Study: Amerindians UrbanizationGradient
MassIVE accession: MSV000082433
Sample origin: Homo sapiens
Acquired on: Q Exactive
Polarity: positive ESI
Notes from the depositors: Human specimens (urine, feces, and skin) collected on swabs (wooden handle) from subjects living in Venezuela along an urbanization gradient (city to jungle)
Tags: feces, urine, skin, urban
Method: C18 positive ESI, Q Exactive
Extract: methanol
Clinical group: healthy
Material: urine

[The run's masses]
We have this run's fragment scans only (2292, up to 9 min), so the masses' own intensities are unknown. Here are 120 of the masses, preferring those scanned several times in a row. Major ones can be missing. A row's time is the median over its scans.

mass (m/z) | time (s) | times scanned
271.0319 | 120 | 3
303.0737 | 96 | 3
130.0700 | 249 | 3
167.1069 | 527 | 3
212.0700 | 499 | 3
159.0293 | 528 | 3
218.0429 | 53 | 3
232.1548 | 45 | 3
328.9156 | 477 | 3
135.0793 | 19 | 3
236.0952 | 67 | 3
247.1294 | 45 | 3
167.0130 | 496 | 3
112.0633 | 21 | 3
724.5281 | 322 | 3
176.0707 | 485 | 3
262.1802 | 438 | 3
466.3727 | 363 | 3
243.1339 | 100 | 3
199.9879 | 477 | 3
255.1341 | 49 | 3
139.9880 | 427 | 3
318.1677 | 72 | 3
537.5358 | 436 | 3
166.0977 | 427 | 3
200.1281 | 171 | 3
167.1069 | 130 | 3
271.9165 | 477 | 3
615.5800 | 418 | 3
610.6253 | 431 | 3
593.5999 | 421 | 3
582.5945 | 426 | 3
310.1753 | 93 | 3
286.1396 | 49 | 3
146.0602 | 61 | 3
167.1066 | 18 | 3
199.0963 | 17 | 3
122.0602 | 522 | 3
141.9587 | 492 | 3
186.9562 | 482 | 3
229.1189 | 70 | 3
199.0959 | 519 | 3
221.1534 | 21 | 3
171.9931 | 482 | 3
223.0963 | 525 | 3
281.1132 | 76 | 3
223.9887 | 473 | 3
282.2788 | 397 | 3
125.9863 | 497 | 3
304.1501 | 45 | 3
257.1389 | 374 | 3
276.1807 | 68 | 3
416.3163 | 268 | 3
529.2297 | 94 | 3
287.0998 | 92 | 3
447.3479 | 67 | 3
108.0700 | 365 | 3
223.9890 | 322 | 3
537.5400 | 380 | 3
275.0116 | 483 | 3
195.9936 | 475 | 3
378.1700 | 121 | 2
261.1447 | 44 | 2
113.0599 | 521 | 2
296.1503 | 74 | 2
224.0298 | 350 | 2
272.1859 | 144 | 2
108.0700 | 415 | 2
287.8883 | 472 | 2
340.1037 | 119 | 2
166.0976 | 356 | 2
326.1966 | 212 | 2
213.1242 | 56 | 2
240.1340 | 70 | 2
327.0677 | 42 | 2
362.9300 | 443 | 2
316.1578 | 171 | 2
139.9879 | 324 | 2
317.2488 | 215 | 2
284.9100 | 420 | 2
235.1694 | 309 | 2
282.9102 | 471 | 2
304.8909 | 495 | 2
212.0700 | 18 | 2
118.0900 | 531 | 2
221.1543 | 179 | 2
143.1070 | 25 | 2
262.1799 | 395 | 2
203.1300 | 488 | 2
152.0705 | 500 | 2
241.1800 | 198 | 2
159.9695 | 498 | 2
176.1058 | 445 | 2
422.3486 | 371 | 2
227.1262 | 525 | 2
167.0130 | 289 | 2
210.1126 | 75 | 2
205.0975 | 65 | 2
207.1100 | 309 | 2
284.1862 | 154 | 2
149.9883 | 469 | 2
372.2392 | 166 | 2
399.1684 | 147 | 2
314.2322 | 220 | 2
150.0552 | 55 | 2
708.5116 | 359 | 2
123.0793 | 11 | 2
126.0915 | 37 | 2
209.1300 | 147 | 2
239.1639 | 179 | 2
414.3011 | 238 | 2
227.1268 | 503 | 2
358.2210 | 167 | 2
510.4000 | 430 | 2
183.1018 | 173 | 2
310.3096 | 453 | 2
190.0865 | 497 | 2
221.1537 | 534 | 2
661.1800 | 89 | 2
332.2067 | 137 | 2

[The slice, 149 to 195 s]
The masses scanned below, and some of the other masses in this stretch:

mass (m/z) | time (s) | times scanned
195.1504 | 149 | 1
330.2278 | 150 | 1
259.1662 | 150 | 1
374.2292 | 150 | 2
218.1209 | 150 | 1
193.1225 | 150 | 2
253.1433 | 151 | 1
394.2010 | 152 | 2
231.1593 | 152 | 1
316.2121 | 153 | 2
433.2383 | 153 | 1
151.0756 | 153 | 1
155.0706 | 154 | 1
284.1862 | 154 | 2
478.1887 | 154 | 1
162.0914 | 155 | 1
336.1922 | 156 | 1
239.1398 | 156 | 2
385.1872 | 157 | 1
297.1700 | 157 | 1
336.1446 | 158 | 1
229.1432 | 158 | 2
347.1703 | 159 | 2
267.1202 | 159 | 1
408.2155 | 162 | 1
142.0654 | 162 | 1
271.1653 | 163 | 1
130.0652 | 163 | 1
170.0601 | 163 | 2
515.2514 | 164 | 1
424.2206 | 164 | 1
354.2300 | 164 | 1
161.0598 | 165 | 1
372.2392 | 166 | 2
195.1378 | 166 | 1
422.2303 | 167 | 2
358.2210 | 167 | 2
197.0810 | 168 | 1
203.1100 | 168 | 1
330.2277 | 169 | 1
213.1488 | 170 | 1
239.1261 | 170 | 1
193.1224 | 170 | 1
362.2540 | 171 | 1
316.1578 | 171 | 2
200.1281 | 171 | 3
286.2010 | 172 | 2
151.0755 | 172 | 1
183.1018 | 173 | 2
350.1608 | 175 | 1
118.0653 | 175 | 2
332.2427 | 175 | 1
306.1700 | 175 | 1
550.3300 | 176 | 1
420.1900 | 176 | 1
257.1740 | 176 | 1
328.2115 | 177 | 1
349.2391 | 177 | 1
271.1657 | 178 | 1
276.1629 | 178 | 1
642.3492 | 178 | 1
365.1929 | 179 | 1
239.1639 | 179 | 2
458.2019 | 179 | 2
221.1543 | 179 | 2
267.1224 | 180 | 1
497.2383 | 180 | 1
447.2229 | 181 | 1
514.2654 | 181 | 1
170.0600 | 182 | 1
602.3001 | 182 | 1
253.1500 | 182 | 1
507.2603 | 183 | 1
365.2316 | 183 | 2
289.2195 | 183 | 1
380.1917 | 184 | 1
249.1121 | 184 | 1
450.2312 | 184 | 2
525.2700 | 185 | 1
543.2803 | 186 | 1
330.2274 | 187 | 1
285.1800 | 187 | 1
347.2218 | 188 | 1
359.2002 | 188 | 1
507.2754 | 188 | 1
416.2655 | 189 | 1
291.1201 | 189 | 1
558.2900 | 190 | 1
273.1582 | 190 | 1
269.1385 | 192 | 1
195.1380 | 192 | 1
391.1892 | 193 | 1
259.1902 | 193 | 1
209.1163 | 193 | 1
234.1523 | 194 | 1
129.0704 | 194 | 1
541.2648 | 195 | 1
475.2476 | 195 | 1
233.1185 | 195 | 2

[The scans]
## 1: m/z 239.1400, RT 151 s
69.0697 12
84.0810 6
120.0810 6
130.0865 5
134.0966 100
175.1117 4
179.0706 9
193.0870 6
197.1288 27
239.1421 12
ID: C12H19N2O3+; most likely C12H18N2O3 as [M+H]+. No structure assigned. Estimated probability 0.90. Class: Carboxylic acids and derivatives. This scan alone may not settle the call.
Peak formulas, by exact mass:
- m/z 69.0697 C5H9+
- m/z 84.0810 C5H10N+
- m/z 120.0810 C8H10N+
- m/z 130.0865 C6H12NO2+
- m/z 134.0966 C9H12N+
- m/z 179.0706 C10H11O3+
- m/z 193.0870 C11H13O3+
- m/z 197.1288 C10H17N2O2+
- m/z 239.1421 precursor
Candidates for C12H18N2O3 [M+H]+, with the chance of each:
- CC(=O)NC(CCCCn1cccc1)C(=O)O (in silico) (0.16)
- something else (0.84)

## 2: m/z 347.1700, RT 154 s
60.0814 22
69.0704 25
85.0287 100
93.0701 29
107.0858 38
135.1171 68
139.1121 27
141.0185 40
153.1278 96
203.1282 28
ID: The ion is C16H27O8+. Estimated probability 0.99.
Peak formulas, by exact mass:
- m/z 69.0704 C5H9+
- m/z 85.0287 C4H5O2+
- m/z 93.0701 C7H9+
- m/z 107.0858 C8H11+
- m/z 135.1171 C10H15+
- m/z 139.1121 C9H15O+
- m/z 141.0185 C6H5O4+
- m/z 153.1278 C10H17O+
- m/z 203.1282 C10H19O4+

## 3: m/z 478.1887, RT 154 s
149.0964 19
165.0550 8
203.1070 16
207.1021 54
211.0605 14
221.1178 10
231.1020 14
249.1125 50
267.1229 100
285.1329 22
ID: Small ions: 149.0964 C10H13O+. Ranked ion formulas (unconfirmed): C24H32NO7S+, score 0.15.

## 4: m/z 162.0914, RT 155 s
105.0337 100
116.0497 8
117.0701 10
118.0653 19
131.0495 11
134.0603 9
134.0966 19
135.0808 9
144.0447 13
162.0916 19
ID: The ion is C10H12NO+. Estimated probability 1.00.
Peak formulas, by exact mass:
- m/z 105.0337 C7H5O+
- m/z 116.0497 C8H6N+
- m/z 117.0701 C9H9+
- m/z 118.0653 C8H8N+
- m/z 131.0495 C9H7O+
- m/z 134.0603 C8H8NO+
- m/z 134.0966 C9H12N+
- m/z 135.0808 C9H11O+
- m/z 162.0916 precursor

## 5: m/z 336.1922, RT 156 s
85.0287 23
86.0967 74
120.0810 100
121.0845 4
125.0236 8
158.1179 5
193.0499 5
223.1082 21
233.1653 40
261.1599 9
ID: C17H26N3O4+; most likely C17H25N3O4 as [M+H]+. No structure assigned. Estimated probability 1.00. Class: Polypeptides.
Peak formulas, by exact mass:
- m/z 85.0287 C4H5O2+
- m/z 86.0967 C5H12N+
- m/z 120.0810 C8H10N+
- m/z 125.0236 C6H5O3+
- m/z 158.1179 C8H16NO2+
- m/z 193.0499 C10H9O4+
- m/z 223.1082 C11H15N2O3+
- m/z 233.1653 C14H21N2O+
- m/z 261.1599 C15H21N2O2+
Candidates for C17H25N3O4 [M+H]+, with the chance of each:
- Ile-Phe-Gly, CCC(C)C(N)C(=O)NC(Cc1ccccc1)C(=O)NCC(=O)O (0.48)
- something else (0.52)

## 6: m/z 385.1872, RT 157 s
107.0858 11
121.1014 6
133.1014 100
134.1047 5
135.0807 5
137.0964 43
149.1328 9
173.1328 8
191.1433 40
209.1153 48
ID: C19H29O8+; most likely C19H28O8 as [M+H]+. No structure assigned. Estimated probability 0.92. Class: Fatty Acyls.
Peak formulas, by exact mass:
- m/z 107.0858 C8H11+
- m/z 121.1014 C9H13+
- m/z 133.1014 C10H13+
- m/z 135.0807 C9H11O+
- m/z 137.0964 C9H13O+
- m/z 149.1328 C11H17+
- m/z 173.1328 C13H17+
- m/z 191.1433 C13H19O+
Candidates for C19H28O8 [M+H]+, with the chance of each:
- CC1=CC(=O)CC(C)(C)C1C=CC(C)OC1OC(C(=O)O)C(O)C(O)C1O (in silico) (0.13)
- something else (0.87)

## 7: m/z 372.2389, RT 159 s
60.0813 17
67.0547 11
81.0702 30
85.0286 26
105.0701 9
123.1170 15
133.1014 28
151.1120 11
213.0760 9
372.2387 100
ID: Level 3: CAR 12:2;O2 | C19H33NO6 | [M+H]+. The places of the oxygens and of any double bond are not determined.
Peak formulas, by exact mass:
- m/z 60.0813 C3H10N+
- m/z 67.0547 C5H7+
- m/z 81.0702 C6H9+
- m/z 85.0286 C4H5O2+
- m/z 105.0701 C8H9+
- m/z 123.1170 C9H15+
- m/z 133.1014 C10H13+
- m/z 151.1120 C10H15O+
- m/z 213.0760 C10H13O5+
- m/z 372.2387 precursor

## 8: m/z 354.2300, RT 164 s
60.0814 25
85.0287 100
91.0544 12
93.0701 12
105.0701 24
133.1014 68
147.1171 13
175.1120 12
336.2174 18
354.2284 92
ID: Comes out with scan 7, and together they fit one molecule, C19H33NO6, as [M+H]+ there and [M+H-H2O]+ here. Going by this scan only: A weak lead: CAR 12:3;O, C19H31NO5, [M+H]+. Estimated probability 0.54.
Peak formulas, by exact mass:
- m/z 60.0814 C3H10N+
- m/z 85.0287 C4H5O2+
- m/z 91.0544 C7H7+
- m/z 93.0701 C7H9+
- m/z 105.0701 C8H9+
- m/z 133.1014 C10H13+
- m/z 147.1171 C11H15+
- m/z 175.1120 C12H15O+
- m/z 336.2174 C19H30NO4+
- m/z 354.2284 precursor

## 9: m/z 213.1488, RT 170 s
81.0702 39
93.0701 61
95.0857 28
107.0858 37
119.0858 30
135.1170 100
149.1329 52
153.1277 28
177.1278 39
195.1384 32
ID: The ion is C12H21O3+. This scan alone may not settle the call. Estimated probability 0.98.
Peak formulas, by exact mass:
- m/z 81.0702 C6H9+
- m/z 93.0701 C7H9+
- m/z 95.0857 C7H11+
- m/z 107.0858 C8H11+
- m/z 119.0858 C9H11+
- m/z 135.1170 C10H15+
- m/z 149.1329 C11H17+
- m/z 153.1277 C10H17O+
- m/z 177.1278 C12H17O+
- m/z 195.1384 C12H19O2+

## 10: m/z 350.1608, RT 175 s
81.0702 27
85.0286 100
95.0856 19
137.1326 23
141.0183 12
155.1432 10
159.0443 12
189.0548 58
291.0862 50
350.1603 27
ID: Tentative composition C18H24NO6+. Estimated probability 0.75.
Peak formulas, by exact mass:
- m/z 81.0702 C6H9+
- m/z 85.0286 C4H5O2+
- m/z 95.0856 C7H11+
- m/z 137.1326 C10H17+
- m/z 141.0183 C6H5O4+
- m/z 155.1432 C10H19O+
- m/z 159.0443 C10H7O2+
- m/z 189.0548 C11H9O3+
- m/z 291.0862 C15H15O6+
- m/z 350.1603 precursor

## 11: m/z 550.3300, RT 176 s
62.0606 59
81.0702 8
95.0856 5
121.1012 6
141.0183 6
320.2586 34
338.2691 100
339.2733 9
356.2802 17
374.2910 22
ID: Small ions: 121.1012 C9H13+, 81.0702 C6H9+, 62.0606 C2H8NO+.

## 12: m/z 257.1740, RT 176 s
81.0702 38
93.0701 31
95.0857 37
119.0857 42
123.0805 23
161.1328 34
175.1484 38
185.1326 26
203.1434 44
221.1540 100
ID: The ion is C14H25O4+. Estimated probability 1.00.
Peak formulas, by exact mass:
- m/z 81.0702 C6H9+
- m/z 93.0701 C7H9+
- m/z 95.0857 C7H11+
- m/z 119.0857 C9H11+
- m/z 123.0805 C8H11O+
- m/z 161.1328 C12H17+
- m/z 175.1484 C13H19+
- m/z 185.1326 C14H17+
- m/z 203.1434 C14H19O+
- m/z 221.1540 C14H21O2+

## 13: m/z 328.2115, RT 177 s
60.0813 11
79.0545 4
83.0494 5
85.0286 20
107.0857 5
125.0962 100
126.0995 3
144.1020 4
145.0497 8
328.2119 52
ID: Tentative composition C17H30NO5+. Estimated probability 0.66.
Peak formulas, by exact mass:
- m/z 60.0813 C3H10N+
- m/z 83.0494 C5H7O+
- m/z 85.0286 C4H5O2+
- m/z 107.0857 C8H11+
- m/z 125.0962 C8H13O+
- m/z 145.0497 C6H9O4+
- m/z 328.2119 precursor

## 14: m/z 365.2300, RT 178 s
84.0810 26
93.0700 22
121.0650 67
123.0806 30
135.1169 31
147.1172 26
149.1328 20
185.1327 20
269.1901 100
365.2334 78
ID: Small ions: 149.1328 C11H17+, 147.1172 C11H15+, 135.1169 C10H15+, 123.0806 C8H11O+, 121.0650 C8H9O+, 93.0700 C7H9+, 84.0810 C5H10N+. Possible markers: 84.0810 (lysine or pipecolate immonium).

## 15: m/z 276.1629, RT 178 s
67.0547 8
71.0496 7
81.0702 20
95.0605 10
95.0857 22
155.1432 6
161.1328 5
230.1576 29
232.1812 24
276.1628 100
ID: Losses from the precursor: CH2O2 to 230.1576. Small ions: 155.1432 C10H19O+, 95.0857 C7H11+, 81.0702 C6H9+, 71.0496 C4H7O+, 67.0547 C5H7+.

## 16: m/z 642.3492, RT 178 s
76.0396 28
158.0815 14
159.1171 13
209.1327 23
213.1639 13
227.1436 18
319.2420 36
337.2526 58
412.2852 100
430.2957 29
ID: Tentatively CC(CCC(=O)NCC(=O)O)C1CCC2C3C(O)CC4CC(OC5OC(C(=O)O)C(O)C(O)C5O)CCC4(C)C3CC(O)C12C or a related isomer (C32H51NO12, [M+H]+). Estimated probability 0.52. Class: Steroids and steroid derivatives.
Peak formulas, by exact mass:
- m/z 76.0396 C2H6NO2+
- m/z 158.0815 C7H12NO3+
- m/z 159.1171 C12H15+
- m/z 209.1327 C16H17+
- m/z 213.1639 C16H21+
- m/z 227.1436 C16H19O+
- m/z 319.2420 C24H31+
- m/z 337.2526 C24H33O+
- m/z 412.2852 C26H38NO3+
- m/z 430.2957 C26H40NO4+
Candidates for C32H51NO12 [M+H]+, with the chance of each:
- CC(CCC(=O)NCC(=O)O)C1CCC2C3C(O)CC4CC(OC5OC(C(=O)O)C(O)C(O)C5O)CCC4(C)C3CC(O)C12C (0.13)
- CC(CCC(=O)NCC(=O)O)C1CCC2C3CCC4CC(OC5OC(C(=O)O)C(O)C(O)C5O)CC(O)C4(C)C3CC(O)C12C (0.04)
- CC(CCC(=O)NCC(=O)O)C1CCC2C3C(O)CC4CC(O)CCC4(C)C3CC(OC3OC(C(=O)O)C(O)C(O)C3O)C12C (in silico) (0.03)
- something else (0.80)

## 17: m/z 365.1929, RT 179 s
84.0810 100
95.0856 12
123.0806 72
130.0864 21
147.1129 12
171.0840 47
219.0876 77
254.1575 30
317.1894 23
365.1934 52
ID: Tentative composition C16H33N2O3S2+. Estimated probability 0.58.
Peak formulas, by exact mass:
- m/z 84.0810 C5H10N+
- m/z 95.0856 C7H11+
- m/z 123.0806 C8H11O+
- m/z 130.0864 C6H12NO2+
- m/z 147.1129 C6H15N2O2+
- m/z 171.0840 C9H15OS+
- m/z 219.0876 C10H19OS2+
- m/z 254.1575 C14H24NOS+
- m/z 317.1894 C15H29N2O3S+
- m/z 365.1934 precursor
Candidates for C16H32N2O3S2 [M+H]+, with the chance of each:
- CSCCC(CCCCC(=O)NCCCCC(N)C(=O)O)SC (in silico) (0.12)
- something else (0.88)

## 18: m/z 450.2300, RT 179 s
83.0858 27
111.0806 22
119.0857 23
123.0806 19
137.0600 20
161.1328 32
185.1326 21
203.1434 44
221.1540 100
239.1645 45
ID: Small ions: 161.1328 C12H17+, 123.0806 C8H11O+, 119.0857 C9H11+, 111.0806 C7H11O+, 83.0858 C6H11+. Ranked ion formulas (unconfirmed): C24H36NO5S+, score 0.33.

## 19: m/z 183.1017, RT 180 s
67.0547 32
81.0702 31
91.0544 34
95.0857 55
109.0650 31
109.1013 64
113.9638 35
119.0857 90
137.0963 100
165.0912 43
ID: C10H15O3+; most likely C10H14O3 as [M+H]+. No structure assigned. This scan alone may not settle the call. Estimated probability 0.76.
Peak formulas, by exact mass:
- m/z 67.0547 C5H7+
- m/z 81.0702 C6H9+
- m/z 91.0544 C7H7+
- m/z 95.0857 C7H11+
- m/z 109.0650 C7H9O+
- m/z 109.1013 C8H13+
- m/z 119.0857 C9H11+
- m/z 137.0963 C9H13O+
- m/z 165.0912 C10H13O2+

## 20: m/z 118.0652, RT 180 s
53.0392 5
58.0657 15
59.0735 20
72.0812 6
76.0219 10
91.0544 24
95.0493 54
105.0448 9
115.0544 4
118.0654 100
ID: The ion is C8H8N+.

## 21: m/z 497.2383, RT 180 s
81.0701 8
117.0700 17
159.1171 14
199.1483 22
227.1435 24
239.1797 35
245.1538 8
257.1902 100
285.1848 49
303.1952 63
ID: C25H37O10+; most likely C25H36O10 as [M+H]+. No structure assigned. Estimated probability 0.87.
Peak formulas, by exact mass:
- m/z 81.0701 C6H9+
- m/z 117.0700 C9H9+
- m/z 159.1171 C12H15+
- m/z 199.1483 C15H19+
- m/z 227.1435 C16H19O+
- m/z 239.1797 C18H23+
- m/z 245.1538 C16H21O2+
- m/z 257.1902 C18H25O+
- m/z 285.1848 C19H25O2+
- m/z 303.1952 C19H27O3+

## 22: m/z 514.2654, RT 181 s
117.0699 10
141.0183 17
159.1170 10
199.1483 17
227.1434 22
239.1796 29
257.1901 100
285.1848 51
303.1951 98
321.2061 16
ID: Appears at about the same time as scan 21, and together they fit one molecule, C25H36O10, as [M+H]+ there and [M+NH4]+ here. That would make the ion C25H40NO10+.
Peak formulas, by exact mass:
- m/z 117.0699 C9H9+
- m/z 141.0183 C6H5O4+
- m/z 159.1170 C12H15+
- m/z 199.1483 C15H19+
- m/z 227.1434 C16H19O+
- m/z 239.1796 C18H23+
- m/z 257.1901 C18H25O+
- m/z 285.1848 C19H25O2+
- m/z 303.1951 C19H27O3+
- m/z 321.2061 C19H29O4+

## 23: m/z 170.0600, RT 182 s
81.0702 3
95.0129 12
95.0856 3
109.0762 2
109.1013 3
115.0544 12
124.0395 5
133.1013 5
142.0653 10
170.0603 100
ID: The ion is C11H8NO+. This scan alone may not settle the call.

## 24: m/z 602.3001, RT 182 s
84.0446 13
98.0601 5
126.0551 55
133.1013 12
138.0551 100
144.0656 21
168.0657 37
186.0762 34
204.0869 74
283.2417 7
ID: Tentative composition C29H48NO10S+. Estimated probability 0.61.
Peak formulas, by exact mass:
- m/z 84.0446 C4H6NO+
- m/z 98.0601 C5H8NO+
- m/z 126.0551 C6H8NO2+
- m/z 133.1013 C10H13+
- m/z 138.0551 C7H8NO2+
- m/z 144.0656 C6H10NO3+
- m/z 168.0657 C8H10NO3+
- m/z 186.0762 C8H12NO4+
- m/z 204.0869 C8H14NO5+
- m/z 283.2417 C21H31+

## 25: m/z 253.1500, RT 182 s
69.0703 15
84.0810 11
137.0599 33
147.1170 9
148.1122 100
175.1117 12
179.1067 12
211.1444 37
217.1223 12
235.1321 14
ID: Small ions: 148.1122 C10H14N+, 84.0810 C5H10N+.

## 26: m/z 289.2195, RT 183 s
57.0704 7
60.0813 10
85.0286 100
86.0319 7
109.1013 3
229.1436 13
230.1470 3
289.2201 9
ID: Tentative composition C15H30NO4+. What was isolated is the M+1 isotope of that ion. Estimated probability 0.59.

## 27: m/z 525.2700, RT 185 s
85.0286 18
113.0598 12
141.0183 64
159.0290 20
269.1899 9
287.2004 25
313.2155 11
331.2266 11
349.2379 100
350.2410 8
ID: Tentatively CC12CC(=O)C3C(CCC4CC(O)CCC43C)C1CCC2C(=O)COC1OC(C(=O)O)C(O)C(O)C1O or a related isomer (C27H40O10, [M+H]+). Estimated probability 0.51. Class: Steroids and steroid derivatives.
Peak formulas, by exact mass:
- m/z 85.0286 C4H5O2+
- m/z 113.0598 C6H9O2+
- m/z 141.0183 C6H5O4+
- m/z 159.0290 C6H7O5+
- m/z 269.1899 C19H25O+
- m/z 287.2004 C19H27O2+
- m/z 313.2155 C21H29O2+
- m/z 331.2266 C21H31O3+
- m/z 349.2379 C21H33O4+
Candidates for C27H40O10 [M+H]+, with the chance of each:
- CC12CC(=O)C3C(CCC4CC(O)CCC43C)C1CCC2C(=O)COC1OC(C(=O)O)C(O)C(O)C1O (0.28)
- something else (0.72)

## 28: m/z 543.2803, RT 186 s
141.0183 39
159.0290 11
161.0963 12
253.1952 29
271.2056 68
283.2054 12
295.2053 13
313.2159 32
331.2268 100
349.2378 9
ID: C27H43O11+; most likely C27H42O11 as [M+H]+. No structure assigned. Estimated probability 0.91.
Peak formulas, by exact mass:
- m/z 141.0183 C6H5O4+
- m/z 159.0290 C6H7O5+
- m/z 161.0963 C11H13O+
- m/z 253.1952 C19H25+
- m/z 271.2056 C19H27O+
- m/z 283.2054 C20H27O+
- m/z 295.2053 C21H27O+
- m/z 313.2159 C21H29O2+
- m/z 331.2268 C21H31O3+
- m/z 349.2378 C21H33O4+
Candidates for C27H42O11 [M+H]+, with the chance of each:
- CC12CCC(OC3OC(C(=O)O)C(O)C(O)C3O)CC1CCC1C2C(=O)CC2(C)C1CCC2(O)C(O)CO (0.23)
- Cortolone-3-glucuronide, CC12CC(OC3OC(C(=O)O)C(O)C(O)C3O)CCC1CCC1C2C(=O)CC2(C)C1CCC2(O)C(O)CO (0.13)
- CC12CCC(O)CC1CCC1C2C(O)CC2(C)C1CCC2(O)C(=O)COC1OC(C(=O)O)C(O)C(O)C1O (0.05)
- something else (0.59)

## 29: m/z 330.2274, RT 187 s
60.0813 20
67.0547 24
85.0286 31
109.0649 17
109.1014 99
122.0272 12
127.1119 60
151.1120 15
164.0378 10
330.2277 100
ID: A weak lead: CAR 10:1;O, C17H31NO5, [M+H]+. Estimated probability 0.53.
Peak formulas, by exact mass:
- m/z 60.0813 C3H10N+
- m/z 67.0547 C5H7+
- m/z 85.0286 C4H5O2+
- m/z 109.0649 C7H9O+
- m/z 109.1014 C8H13+
- m/z 127.1119 C8H15O+
- m/z 151.1120 C10H15O+
- m/z 330.2277 precursor

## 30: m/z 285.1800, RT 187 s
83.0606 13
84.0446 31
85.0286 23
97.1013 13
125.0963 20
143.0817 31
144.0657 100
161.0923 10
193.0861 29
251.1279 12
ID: C14H25N2O4+; most likely C14H24N2O4 as [M+H]+. No structure assigned. Estimated probability 0.73.
Peak formulas, by exact mass:
- m/z 83.0606 C4H7N2+
- m/z 84.0446 C4H6NO+
- m/z 85.0286 C4H5O2+
- m/z 97.1013 C7H13+
- m/z 125.0963 C8H13O+
- m/z 143.0817 C6H11N2O2+
- m/z 144.0657 C6H10NO3+
- m/z 161.0923 C6H13N2O3+
- m/z 193.0861 C11H13O3+
Candidates for C14H24N2O4 [M+H]+, with the chance of each:
- CCCCCC=CC(=O)NC(CCC(N)=O)C(=O)OC (in silico) (0.19)
- something else (0.81)

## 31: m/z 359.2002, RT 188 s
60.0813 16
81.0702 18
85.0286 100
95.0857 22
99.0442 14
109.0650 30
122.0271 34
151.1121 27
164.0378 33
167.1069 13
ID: Tentative composition C17H31N2O4S+. Estimated probability 0.53.
Peak formulas, by exact mass:
- m/z 60.0813 C3H10N+
- m/z 81.0702 C6H9+
- m/z 85.0286 C4H5O2+
- m/z 95.0857 C7H11+
- m/z 99.0442 C5H7O2+
- m/z 109.0650 C7H9O+
- m/z 122.0271 C3H8NO2S+
- m/z 151.1121 C10H15O+
- m/z 164.0378 C5H10NO3S+
- m/z 167.1069 C10H15O2+
Candidates for C17H27NO4S [M+NH4]+, with the chance of each:
- CC(=O)NC(CSC(CC=O)C1=C(C)CCCC1(C)C)C(=O)O (in silico) (0.10)
- CCCCCC=CC=CC(CC=O)SCC(NC(C)=O)C(=O)O (in silico) (0.03)
- something else (0.87)

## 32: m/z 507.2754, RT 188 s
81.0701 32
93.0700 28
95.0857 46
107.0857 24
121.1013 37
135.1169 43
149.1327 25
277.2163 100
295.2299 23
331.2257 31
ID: Tentative composition C23H43N2O8S+. This scan alone may not settle the call. Estimated probability 0.71.
Peak formulas, by exact mass:
- m/z 81.0701 C6H9+
- m/z 93.0700 C7H9+
- m/z 95.0857 C7H11+
- m/z 107.0857 C8H11+
- m/z 121.1013 C9H13+
- m/z 135.1169 C10H15+
- m/z 149.1327 C11H17+
- m/z 277.2163 C18H29O2+
- m/z 295.2299 C21H29N+•
- m/z 331.2257 C21H31O3+

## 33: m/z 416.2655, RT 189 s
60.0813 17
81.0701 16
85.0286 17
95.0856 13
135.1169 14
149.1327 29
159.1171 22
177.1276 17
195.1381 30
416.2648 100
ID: C21H38NO7+; most likely C21H37NO7 as [M+H]+. No structure assigned. This scan alone may not settle the call. Estimated probability 0.79.
Peak formulas, by exact mass:
- m/z 60.0813 C3H10N+
- m/z 81.0701 C6H9+
- m/z 85.0286 C4H5O2+
- m/z 95.0856 C7H11+
- m/z 135.1169 C10H15+
- m/z 149.1327 C11H17+
- m/z 159.1171 C12H15+
- m/z 177.1276 C12H17O+
- m/z 195.1381 C12H19O2+
- m/z 416.2648 precursor

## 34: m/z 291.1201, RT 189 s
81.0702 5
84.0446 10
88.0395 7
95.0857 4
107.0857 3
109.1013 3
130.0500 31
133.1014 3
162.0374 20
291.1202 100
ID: Tentative composition C14H20NaO5+. This scan alone may not settle the call.

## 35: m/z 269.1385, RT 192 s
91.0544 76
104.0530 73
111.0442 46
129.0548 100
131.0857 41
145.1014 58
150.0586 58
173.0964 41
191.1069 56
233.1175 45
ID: C14H21O5+; most likely C14H20O5 as [M+H]+. No structure assigned. Estimated probability 0.79.
Peak formulas, by exact mass:
- m/z 91.0544 C7H7+
- m/z 111.0442 C6H7O2+
- m/z 129.0548 C6H9O3+
- m/z 131.0857 C10H11+
- m/z 145.1014 C11H13+
- m/z 173.0964 C12H13O+
- m/z 191.1069 C12H15O2+
- m/z 233.1175 C14H17O3+

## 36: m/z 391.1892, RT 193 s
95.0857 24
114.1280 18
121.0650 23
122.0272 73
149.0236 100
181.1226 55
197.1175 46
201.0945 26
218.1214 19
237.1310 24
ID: Small ions: 121.0650 C8H9O+, 114.1280 C7H16N+, 95.0857 C7H11+. Ranked ion formulas (unconfirmed): C17H31N2O6S+, score 0.14.

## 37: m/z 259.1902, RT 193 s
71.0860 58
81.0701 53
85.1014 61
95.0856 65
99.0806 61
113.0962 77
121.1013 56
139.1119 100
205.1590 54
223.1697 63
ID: A weak lead: FA 14:1;O2, C14H26O4, [M+H]+. Estimated probability 0.51.
Peak formulas, by exact mass:
- m/z 71.0860 C5H11+
- m/z 81.0701 C6H9+
- m/z 85.1014 C6H13+
- m/z 95.0856 C7H11+
- m/z 99.0806 C6H11O+
- m/z 113.0962 C7H13O+
- m/z 121.1013 C9H13+
- m/z 139.1119 C9H15O+
- m/z 205.1590 C14H21O+
- m/z 223.1697 C14H23O2+

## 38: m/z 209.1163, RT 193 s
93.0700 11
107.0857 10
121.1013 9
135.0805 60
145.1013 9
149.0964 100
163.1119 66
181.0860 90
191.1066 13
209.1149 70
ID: Losses from the precursor: H2O to 191.1066, C2H4 to 181.0860, CH2O2 to 163.1119, C2H4O2 to 149.0964. Small ions: 163.1119 C11H15O+, 149.0964 C10H13O+, 145.1013 C11H13+, 135.0805 C9H11O+, 121.1013 C9H13+, 107.0857 C8H11+, 93.0700 C7H9+. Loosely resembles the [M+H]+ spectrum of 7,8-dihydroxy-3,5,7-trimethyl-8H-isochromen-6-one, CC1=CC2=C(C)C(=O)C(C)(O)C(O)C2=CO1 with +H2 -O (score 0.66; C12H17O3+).

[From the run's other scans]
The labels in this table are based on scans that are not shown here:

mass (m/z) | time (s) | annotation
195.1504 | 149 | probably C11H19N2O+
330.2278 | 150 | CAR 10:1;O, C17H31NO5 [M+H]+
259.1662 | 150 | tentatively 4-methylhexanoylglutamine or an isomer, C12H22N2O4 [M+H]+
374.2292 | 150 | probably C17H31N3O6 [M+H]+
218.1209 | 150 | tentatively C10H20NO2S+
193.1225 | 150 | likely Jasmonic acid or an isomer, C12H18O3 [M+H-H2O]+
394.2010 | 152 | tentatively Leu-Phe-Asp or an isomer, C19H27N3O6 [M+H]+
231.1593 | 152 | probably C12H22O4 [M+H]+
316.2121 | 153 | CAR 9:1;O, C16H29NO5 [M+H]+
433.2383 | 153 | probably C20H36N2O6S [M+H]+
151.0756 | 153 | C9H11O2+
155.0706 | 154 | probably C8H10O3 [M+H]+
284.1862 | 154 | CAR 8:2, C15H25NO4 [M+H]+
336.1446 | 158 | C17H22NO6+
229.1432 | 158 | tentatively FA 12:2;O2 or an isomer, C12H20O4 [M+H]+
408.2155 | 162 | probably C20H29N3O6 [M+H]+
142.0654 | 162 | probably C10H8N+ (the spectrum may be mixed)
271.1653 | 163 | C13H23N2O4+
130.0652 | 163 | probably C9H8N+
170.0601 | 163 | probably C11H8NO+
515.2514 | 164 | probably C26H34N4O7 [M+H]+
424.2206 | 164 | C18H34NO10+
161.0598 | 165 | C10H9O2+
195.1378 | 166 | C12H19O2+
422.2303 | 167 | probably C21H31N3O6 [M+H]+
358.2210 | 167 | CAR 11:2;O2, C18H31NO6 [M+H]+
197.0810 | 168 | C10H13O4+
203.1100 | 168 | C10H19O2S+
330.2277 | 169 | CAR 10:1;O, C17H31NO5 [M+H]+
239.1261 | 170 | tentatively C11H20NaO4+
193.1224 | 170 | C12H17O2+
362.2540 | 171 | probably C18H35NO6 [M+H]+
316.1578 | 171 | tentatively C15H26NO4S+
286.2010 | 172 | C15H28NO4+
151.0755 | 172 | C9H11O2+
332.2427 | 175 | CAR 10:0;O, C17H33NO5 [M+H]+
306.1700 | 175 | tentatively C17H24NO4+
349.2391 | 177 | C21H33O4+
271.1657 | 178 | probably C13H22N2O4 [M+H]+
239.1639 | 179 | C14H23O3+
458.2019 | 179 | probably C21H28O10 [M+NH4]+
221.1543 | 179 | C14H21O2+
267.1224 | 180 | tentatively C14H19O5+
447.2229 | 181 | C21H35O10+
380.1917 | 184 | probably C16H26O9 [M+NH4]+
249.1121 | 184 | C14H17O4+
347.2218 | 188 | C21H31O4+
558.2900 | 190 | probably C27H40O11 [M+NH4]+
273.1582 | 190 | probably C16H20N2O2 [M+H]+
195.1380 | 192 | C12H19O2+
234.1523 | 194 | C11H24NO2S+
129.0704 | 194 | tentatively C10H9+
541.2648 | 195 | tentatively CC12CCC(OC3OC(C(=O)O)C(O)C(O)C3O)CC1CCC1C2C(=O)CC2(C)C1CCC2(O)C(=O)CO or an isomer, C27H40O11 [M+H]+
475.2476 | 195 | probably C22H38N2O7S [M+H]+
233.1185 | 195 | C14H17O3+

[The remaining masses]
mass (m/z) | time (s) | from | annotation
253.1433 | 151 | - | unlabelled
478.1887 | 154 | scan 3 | unlabelled
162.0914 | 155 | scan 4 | C10H12NO+
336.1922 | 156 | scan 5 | probably C17H25N3O4 [M+H]+
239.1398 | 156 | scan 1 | probably C12H18N2O3 [M+H]+
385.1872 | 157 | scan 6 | probably C19H28O8 [M+H]+
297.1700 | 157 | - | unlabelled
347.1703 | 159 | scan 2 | C16H27O8+
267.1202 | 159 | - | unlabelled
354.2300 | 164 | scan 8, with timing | tentatively CAR 12:3;O, C19H31NO5 [M+H]+, though it may just be [M+H-H2O]+ of the molecule that gives 372.2392 (CAR 12:2;O2)
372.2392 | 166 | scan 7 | CAR 12:2;O2, C19H33NO6 [M+H]+
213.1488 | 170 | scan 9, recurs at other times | probably C12H21O3+ (perhaps background, or a peak's tail)
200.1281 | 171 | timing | probably [M+NH4]+ of the molecule that gives 183.1018 (C10H14O3)
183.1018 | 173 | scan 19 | probably C10H14O3 [M+H]+
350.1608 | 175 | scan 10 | tentatively C18H24NO6+
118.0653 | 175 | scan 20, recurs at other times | probably C8H8N+ (perhaps background, or a peak's tail)
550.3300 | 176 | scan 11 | unlabelled
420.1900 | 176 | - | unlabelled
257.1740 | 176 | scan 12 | C14H25O4+
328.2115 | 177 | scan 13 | tentatively C17H30NO5+
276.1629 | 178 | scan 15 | unlabelled
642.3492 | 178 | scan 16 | tentatively CC(CCC(=O)NCC(=O)O)C1CCC2C3C(O)CC4CC(OC5OC(C(=O)O)C(O)C(O)C5O)CCC4(C)C3CC(O)C12C or an isomer, C32H51NO12 [M+H]+
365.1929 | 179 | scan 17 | tentatively C16H33N2O3S2+
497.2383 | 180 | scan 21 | probably C25H36O10 [M+H]+
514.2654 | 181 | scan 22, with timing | probably [M+NH4]+ of the molecule that gives 497.2383 (C25H36O10)
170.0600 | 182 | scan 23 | probably C11H8NO+
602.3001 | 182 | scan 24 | tentatively C29H48NO10S+
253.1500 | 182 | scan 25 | unlabelled
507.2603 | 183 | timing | probably [M+H-2H2O]+ of the molecule that gives 543.2803 (C27H42O11)
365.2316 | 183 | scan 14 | unlabelled
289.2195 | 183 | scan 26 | perhaps an isotope peak of C15H30NO4+
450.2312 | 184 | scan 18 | unlabelled
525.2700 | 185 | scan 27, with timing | tentatively CC12CC(=O)C3C(CCC4CC(O)CCC43C)C1CCC2C(=O)COC1OC(C(=O)O)C(O)C(O)C1O or an isomer, C27H40O10 [M+H]+, though it may just be [M+H-H2O]+ of the molecule that gives 543.2803 (C27H42O11)
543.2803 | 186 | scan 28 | probably C27H42O11 [M+H]+
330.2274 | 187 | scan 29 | tentatively CAR 10:1;O, C17H31NO5 [M+H]+
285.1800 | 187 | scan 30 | probably C14H24N2O4 [M+H]+
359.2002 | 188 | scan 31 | tentatively C17H31N2O4S+
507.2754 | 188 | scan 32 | tentatively C23H43N2O8S+
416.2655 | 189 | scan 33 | probably C21H37NO7 [M+H]+
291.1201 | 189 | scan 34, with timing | probably [M+Na]+ of the molecule that gives 269.1385 (C14H20O5)
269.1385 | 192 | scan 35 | probably C14H20O5 [M+H]+
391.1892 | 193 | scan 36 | unlabelled
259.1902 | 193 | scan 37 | tentatively FA 14:1;O2, C14H26O4 [M+H]+
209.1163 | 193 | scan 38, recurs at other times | unlabelled (perhaps background, or a peak's tail)

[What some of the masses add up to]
- At 173 s, 2 masses probably come from one molecule, C10H14O3: 183.1018 [M+H]+ and 200.1281 [M+NH4]+.
- At 180 s, 2 masses probably come from one molecule, C25H36O10: 497.2383 [M+H]+ and 514.2654 [M+NH4]+.
- At 186 s, 2 masses probably come from one molecule, C27H42O11: 543.2803 [M+H]+ and 507.2603 [M+H-2H2O]+.
- At 192 s, 2 masses probably come from one molecule, C14H20O5: 269.1385 [M+H]+ and 291.1201 [M+Na]+.